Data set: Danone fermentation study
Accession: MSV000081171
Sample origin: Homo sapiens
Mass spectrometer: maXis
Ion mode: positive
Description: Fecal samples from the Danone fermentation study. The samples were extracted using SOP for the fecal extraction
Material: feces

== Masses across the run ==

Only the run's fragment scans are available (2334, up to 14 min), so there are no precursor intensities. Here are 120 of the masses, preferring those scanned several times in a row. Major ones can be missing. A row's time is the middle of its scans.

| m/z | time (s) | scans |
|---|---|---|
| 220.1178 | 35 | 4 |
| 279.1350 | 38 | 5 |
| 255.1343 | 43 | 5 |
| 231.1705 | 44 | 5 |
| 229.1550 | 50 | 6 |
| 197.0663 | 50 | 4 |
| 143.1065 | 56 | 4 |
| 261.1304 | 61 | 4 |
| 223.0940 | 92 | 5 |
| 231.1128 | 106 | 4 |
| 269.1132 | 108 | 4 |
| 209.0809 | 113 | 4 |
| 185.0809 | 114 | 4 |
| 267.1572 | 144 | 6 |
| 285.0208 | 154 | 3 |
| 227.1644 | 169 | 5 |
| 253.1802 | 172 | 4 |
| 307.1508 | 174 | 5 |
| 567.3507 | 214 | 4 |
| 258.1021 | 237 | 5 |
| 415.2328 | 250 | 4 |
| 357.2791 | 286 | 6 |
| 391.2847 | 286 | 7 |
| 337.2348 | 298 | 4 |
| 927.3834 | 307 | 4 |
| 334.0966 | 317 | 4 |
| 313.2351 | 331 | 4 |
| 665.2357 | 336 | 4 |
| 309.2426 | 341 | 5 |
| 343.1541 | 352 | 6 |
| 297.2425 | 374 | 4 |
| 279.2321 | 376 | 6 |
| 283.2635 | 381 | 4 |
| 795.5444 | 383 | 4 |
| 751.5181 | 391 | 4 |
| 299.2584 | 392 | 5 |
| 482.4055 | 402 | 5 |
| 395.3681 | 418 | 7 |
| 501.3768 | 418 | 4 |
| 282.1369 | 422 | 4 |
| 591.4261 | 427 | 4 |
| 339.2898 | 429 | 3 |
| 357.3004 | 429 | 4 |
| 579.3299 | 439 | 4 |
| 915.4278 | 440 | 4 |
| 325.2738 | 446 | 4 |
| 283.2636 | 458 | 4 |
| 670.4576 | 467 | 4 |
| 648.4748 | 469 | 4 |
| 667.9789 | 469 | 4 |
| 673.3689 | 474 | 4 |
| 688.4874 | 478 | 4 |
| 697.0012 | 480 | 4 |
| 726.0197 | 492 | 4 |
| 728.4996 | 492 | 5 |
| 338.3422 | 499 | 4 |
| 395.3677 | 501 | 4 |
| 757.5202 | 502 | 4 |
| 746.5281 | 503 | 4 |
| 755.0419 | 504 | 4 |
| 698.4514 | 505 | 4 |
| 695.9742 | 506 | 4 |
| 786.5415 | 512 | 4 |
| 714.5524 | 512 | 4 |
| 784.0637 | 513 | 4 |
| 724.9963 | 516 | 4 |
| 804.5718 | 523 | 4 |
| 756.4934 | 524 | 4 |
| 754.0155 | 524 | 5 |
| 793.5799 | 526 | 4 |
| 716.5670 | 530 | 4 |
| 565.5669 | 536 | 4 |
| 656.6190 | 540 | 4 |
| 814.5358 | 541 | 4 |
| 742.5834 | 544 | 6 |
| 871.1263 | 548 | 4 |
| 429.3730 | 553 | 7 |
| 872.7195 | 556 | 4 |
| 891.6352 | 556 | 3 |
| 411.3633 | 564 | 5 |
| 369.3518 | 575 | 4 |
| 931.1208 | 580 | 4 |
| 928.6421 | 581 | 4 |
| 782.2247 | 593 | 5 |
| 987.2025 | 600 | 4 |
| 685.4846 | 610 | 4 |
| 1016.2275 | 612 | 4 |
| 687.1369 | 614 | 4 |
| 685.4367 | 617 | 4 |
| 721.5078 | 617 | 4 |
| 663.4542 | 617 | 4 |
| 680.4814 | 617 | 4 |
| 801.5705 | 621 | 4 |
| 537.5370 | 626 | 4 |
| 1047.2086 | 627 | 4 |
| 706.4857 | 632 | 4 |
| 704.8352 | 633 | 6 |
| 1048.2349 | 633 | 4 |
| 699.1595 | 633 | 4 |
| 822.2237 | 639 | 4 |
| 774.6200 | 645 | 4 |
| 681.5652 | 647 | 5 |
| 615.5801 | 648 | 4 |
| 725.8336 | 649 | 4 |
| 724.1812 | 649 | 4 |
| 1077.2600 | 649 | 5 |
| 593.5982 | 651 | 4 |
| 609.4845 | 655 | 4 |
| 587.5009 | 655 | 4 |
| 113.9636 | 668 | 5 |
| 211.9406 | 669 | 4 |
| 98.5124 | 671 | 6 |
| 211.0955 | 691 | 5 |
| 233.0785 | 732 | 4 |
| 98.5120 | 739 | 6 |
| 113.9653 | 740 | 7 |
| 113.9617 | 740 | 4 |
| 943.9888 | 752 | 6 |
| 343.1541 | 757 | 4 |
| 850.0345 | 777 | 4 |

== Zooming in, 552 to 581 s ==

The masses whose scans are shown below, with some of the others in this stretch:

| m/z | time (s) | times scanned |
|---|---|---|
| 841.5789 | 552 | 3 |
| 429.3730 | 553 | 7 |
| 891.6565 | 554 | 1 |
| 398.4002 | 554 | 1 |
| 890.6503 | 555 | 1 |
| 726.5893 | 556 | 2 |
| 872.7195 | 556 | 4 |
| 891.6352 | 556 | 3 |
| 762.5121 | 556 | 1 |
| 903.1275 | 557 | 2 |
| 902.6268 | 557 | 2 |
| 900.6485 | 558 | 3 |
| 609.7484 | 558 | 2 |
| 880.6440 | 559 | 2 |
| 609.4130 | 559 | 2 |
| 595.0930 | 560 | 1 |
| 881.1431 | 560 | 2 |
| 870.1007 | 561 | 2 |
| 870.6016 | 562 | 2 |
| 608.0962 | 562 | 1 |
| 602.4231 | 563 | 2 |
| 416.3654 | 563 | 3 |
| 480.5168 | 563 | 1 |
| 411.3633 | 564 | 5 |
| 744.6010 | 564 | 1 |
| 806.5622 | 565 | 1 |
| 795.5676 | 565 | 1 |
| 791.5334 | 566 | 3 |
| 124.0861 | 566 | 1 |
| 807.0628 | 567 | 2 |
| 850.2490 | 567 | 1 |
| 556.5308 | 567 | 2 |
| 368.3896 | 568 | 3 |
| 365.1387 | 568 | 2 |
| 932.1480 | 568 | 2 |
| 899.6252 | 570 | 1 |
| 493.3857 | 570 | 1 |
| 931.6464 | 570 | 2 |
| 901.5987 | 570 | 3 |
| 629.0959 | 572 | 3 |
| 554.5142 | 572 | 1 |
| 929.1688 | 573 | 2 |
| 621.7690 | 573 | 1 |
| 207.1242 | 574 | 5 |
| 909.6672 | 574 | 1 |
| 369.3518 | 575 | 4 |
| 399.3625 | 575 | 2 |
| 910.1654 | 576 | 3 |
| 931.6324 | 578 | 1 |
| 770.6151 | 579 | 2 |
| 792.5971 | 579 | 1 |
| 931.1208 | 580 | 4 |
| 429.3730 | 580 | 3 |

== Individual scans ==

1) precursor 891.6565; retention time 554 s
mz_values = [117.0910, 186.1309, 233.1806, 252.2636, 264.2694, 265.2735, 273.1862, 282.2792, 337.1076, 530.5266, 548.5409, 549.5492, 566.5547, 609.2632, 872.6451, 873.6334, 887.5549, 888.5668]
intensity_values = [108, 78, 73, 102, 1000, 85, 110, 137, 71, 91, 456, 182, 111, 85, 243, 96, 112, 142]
A weak lead: Hex2Cer 36:1;O2, C48H91NO13, [M+H]+. What was isolated is the M+1 isotope of that ion.

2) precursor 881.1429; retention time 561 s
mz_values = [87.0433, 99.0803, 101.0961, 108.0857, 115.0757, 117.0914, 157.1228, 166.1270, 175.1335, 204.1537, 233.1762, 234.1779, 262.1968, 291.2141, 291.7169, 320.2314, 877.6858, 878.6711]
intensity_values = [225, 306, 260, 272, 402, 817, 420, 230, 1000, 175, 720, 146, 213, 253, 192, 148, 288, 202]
Small ions: 157.1228 C9H17O2+, 117.0914 C6H13O2+, 115.0757 C6H11O2+, 101.0961 C6H13O+, 99.0803 C6H11O+.

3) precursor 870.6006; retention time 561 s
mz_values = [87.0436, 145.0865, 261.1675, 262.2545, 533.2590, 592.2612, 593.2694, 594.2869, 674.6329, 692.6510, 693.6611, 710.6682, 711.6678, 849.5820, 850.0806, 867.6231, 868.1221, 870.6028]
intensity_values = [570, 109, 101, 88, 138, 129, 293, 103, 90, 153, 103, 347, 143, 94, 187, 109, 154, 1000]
Small ions: 145.0865 C7H13O3+, 87.0436 C4H7O2+.

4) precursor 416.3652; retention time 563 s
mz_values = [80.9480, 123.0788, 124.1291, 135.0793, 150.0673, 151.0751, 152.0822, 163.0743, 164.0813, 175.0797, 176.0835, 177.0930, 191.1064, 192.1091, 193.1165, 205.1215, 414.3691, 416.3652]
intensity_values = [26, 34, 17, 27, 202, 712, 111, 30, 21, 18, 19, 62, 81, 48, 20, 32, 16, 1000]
Candidate ion formulas, none certain: C24H51NO2P+, score 0.18.

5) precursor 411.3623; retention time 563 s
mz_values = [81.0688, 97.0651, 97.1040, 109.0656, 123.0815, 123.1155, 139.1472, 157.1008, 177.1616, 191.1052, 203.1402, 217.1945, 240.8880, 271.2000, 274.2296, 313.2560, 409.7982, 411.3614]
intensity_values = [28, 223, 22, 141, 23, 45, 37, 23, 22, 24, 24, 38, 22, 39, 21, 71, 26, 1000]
Ion formula probably C29H47O+. Class: Steroids and steroid derivatives.
Chance of each structure for C29H46O [M+H]+:
- C=C(CCC(C)C1CCC2C3CCC4=CC(=O)CCC4(C)C3CCC12C)C(C)(C)C 0.10
- Stigmasta-4,22-dien-3-one, CCC(C=CC(C)C1CCC2C3CCC4=CC(=O)CCC4(C)C3CCC12C)C(C)C 0.08
- CC=C(CCC(C)C1CCC2C3CCC4=CC(=O)CCC4(C)C3CCC12C)C(C)C 0.06
- C=C(CCC(C)C1CCC2C3CCC4=CC(=O)CCC4(C)C3CCC12C)C(C)CC 0.04
- C=C(C)C(C)(C)CCC(C)C1CCC2C3CCC4=CC(=O)CCC4(C)C3CCC12C 0.04
- not listed 0.68
Assigned peaks:
- 97.0651 C6H9O+
- 109.0656 C7H9O+
- 139.1472 C10H19+
- 157.1008 C12H13+
- 217.1945 C16H25+ (C13H22O lost)
- 411.3614 precursor

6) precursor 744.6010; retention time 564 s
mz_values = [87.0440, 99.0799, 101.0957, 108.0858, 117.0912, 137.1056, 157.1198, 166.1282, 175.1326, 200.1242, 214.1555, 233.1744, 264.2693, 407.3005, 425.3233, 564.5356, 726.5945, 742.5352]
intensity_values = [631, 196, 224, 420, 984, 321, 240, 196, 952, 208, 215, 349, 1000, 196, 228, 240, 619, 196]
A weak lead: HexCer 36:1;O3, C42H81NO9, [M+H]+. This scan alone may not settle the call.
Assigned peaks:
- 87.0440 C4H7O2+
- 99.0799 C6H11O+
- 101.0957 C6H13O+
- 117.0912 C6H13O2+
- 175.1326 C9H19O3+
- 233.1744 C12H25O4+
- 264.2693 C18H34N+
- 407.3005 C21H43O7+
- 564.5356 C36H70NO3+ (C6H12O6 lost)

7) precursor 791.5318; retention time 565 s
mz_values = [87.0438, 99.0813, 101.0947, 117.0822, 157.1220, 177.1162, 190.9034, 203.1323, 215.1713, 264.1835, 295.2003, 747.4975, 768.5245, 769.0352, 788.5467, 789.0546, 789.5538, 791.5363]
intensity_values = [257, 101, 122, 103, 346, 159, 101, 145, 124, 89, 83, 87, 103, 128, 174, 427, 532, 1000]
Small ions: 157.1220 C9H17O2+, 87.0438 C4H7O2+.

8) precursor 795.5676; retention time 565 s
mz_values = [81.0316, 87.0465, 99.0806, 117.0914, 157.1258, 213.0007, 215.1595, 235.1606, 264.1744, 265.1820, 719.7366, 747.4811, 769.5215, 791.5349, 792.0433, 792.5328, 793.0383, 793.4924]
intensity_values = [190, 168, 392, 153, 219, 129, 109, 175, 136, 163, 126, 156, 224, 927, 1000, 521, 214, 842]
Small ions: 117.0914 C6H13O2+, 99.0806 C6H11O+.

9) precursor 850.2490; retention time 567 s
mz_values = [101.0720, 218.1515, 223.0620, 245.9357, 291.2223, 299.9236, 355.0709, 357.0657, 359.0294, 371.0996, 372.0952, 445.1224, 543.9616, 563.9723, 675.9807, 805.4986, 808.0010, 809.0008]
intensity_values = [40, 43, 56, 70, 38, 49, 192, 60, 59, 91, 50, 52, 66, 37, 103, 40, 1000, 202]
Reads as siloxane background ion. This scan alone may not settle the call.

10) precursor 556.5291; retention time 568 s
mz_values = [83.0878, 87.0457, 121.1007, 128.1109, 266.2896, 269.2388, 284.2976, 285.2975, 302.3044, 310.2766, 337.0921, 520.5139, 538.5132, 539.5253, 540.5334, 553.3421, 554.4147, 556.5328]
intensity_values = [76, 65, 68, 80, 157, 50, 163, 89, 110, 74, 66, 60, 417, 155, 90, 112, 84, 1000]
Ion formula probably C34H70NO4+.

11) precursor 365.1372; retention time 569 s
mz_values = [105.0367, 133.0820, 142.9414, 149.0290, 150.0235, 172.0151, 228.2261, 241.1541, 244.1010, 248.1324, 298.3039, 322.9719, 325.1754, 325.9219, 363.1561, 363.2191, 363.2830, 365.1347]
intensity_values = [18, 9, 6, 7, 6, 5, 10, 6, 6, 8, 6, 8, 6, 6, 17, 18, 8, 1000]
Ion formula probably C20H22NaO5+. This scan alone may not settle the call.

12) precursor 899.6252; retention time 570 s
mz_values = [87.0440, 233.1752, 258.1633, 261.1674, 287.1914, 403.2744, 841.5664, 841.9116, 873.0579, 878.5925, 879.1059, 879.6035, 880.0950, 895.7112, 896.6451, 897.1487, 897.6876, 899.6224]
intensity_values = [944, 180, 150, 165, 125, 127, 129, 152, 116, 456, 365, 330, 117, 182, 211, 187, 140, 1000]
Small ions: 87.0440 C4H7O2+.

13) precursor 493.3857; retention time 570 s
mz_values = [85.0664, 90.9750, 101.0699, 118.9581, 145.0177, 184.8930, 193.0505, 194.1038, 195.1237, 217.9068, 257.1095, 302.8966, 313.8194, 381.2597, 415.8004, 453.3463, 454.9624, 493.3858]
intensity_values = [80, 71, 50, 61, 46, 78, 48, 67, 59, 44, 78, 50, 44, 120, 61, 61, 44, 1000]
Ion formula probably C28H54NaO5+. This scan alone may not settle the call.

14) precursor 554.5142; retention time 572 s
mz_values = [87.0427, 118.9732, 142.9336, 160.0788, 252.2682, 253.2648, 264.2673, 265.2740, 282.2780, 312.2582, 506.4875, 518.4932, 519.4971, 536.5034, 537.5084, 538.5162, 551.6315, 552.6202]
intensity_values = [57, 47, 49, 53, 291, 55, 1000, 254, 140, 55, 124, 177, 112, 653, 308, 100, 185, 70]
The ion is C34H68NO4+. This scan alone may not settle the call.

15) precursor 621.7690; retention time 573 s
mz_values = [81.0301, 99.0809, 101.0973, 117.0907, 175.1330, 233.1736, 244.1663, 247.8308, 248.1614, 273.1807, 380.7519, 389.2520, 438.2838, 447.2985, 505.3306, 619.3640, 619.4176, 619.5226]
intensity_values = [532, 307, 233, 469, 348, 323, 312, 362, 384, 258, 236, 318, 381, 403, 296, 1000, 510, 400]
Small ions: 117.0907 C6H13O2+, 99.0809 C6H11O+.

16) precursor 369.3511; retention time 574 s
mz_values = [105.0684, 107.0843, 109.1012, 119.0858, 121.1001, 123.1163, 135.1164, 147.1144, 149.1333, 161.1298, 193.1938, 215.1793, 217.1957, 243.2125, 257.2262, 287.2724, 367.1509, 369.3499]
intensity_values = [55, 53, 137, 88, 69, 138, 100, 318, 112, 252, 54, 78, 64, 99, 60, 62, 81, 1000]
The ion is C27H45+.

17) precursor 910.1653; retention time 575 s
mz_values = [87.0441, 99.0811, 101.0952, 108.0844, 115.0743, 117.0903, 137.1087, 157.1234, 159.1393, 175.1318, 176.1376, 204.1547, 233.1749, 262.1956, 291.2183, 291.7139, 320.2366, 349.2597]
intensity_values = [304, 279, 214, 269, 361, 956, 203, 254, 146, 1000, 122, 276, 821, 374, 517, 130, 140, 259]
Small ions: 99.0811 C6H11O+, 87.0441 C4H7O2+.

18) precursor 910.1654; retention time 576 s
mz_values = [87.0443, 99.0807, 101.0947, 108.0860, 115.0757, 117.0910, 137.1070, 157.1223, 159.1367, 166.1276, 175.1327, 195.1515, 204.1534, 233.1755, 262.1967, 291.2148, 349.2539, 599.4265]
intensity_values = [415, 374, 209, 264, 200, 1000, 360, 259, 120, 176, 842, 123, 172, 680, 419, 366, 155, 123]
Small ions: 157.1223 C9H17O2+, 137.1070 C8H13N2+, 117.0910 C6H13O2+, 115.0757 C6H11O2+, 99.0807 C6H11O+, 87.0443 C4H7O2+.

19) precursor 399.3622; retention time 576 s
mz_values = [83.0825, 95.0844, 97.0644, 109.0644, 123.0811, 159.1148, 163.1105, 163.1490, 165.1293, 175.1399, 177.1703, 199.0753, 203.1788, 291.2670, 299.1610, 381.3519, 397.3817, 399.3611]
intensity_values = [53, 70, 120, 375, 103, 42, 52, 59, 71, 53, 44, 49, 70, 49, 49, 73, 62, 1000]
Ion C28H47O+, likely [M+H]+ of C28H46O; structure open.

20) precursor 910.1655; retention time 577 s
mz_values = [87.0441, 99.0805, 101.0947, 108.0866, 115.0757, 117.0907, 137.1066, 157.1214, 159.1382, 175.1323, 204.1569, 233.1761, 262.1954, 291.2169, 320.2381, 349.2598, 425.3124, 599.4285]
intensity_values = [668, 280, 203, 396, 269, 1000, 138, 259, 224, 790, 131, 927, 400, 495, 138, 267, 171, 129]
Small ions: 159.1382 C9H19O2+, 117.0907 C6H13O2+, 115.0757 C6H11O2+, 99.0805 C6H11O+, 87.0441 C4H7O2+.

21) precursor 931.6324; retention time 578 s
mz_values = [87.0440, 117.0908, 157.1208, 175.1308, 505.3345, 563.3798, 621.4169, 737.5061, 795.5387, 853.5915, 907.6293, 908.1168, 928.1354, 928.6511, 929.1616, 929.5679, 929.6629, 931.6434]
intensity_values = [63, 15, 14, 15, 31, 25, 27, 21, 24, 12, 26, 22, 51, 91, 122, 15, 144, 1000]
Small ions: 117.0908 C6H13O2+, 87.0440 C4H7O2+.

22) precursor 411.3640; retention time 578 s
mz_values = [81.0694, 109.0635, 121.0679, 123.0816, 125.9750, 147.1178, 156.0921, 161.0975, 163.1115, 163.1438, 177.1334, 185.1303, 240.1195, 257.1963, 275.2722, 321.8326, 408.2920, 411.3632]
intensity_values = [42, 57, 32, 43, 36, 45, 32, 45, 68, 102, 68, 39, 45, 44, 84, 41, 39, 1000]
The ion is C29H47O+. This scan alone may not settle the call.

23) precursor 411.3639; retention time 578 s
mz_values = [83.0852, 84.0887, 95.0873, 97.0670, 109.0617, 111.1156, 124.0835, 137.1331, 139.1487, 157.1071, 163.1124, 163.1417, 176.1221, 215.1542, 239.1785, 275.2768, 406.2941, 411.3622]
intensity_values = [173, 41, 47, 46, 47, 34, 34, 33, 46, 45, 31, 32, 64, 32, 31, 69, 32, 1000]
Ion formula probably C29H47O+. This scan alone may not settle the call.

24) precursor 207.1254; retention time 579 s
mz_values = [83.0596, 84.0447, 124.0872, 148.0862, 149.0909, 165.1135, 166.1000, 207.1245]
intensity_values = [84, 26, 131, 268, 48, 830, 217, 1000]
Ion C10H15N4O+, likely [M+H]+ of C10H14N4O; structure open.
Assigned peaks:
- 83.0596 C4H7N2+ (C6H8N2O lost)
- 124.0872 C6H10N3+ (C4H5NO lost)
- 148.0862 C8H10N3+ (C2H5NO lost)
- 165.1135 C8H13N4+ (C2H2O lost)
- 207.1245 precursor

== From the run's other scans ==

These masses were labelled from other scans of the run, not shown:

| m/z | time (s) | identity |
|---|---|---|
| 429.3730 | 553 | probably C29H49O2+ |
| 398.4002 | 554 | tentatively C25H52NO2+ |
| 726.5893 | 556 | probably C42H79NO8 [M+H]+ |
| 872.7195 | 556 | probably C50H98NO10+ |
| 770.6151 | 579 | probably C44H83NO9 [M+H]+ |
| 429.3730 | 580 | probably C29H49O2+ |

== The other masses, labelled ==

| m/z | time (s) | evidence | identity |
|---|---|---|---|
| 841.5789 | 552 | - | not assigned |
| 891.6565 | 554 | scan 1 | perhaps an isotope peak of C48H92NO13+ |
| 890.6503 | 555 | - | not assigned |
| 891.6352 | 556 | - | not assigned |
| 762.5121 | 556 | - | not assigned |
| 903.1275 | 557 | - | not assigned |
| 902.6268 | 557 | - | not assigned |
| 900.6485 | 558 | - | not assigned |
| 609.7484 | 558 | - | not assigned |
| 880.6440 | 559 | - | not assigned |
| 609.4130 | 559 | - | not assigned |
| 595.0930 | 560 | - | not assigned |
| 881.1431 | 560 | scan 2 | not assigned |
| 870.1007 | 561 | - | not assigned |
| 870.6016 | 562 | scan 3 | not assigned |
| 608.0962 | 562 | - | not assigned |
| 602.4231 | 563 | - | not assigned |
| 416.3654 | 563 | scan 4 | not assigned |
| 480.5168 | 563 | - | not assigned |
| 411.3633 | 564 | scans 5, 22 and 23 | tentatively C29H47O+ |
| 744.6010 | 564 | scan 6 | tentatively HexCer 36:1;O3, C42H81NO9 [M+H]+ |
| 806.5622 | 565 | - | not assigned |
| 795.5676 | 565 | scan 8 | not assigned |
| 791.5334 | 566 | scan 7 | not assigned |
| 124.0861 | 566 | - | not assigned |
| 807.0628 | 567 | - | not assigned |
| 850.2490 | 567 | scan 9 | probably a siloxane background ion |
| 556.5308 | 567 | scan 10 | tentatively C34H70NO4+ |
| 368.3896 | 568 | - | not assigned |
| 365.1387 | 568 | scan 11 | tentatively C20H22NaO5+ |
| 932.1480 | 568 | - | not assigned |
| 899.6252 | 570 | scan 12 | not assigned |
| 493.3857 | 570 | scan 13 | tentatively C28H54NaO5+ |
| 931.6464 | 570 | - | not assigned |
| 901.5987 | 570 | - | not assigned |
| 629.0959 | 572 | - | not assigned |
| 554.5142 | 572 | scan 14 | probably C34H68NO4+ |
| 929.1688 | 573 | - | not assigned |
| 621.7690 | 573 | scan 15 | not assigned |
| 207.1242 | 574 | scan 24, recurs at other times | probably C10H14N4O [M+H]+ (perhaps background, or a peak's tail) |
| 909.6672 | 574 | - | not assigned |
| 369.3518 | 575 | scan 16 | probably C27H45+ |
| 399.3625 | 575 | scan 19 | probably C28H46O [M+H]+ |
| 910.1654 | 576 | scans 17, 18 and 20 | not assigned |
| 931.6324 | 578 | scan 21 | not assigned |
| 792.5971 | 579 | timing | probably [M+Na]+ of the molecule that gives 770.6151 (C44H83NO9) |
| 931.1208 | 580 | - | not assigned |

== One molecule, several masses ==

- At 579 s, 2 masses probably come from one molecule, C44H83NO9: 770.6151 [M+H]+ and 792.5971 [M+Na]+.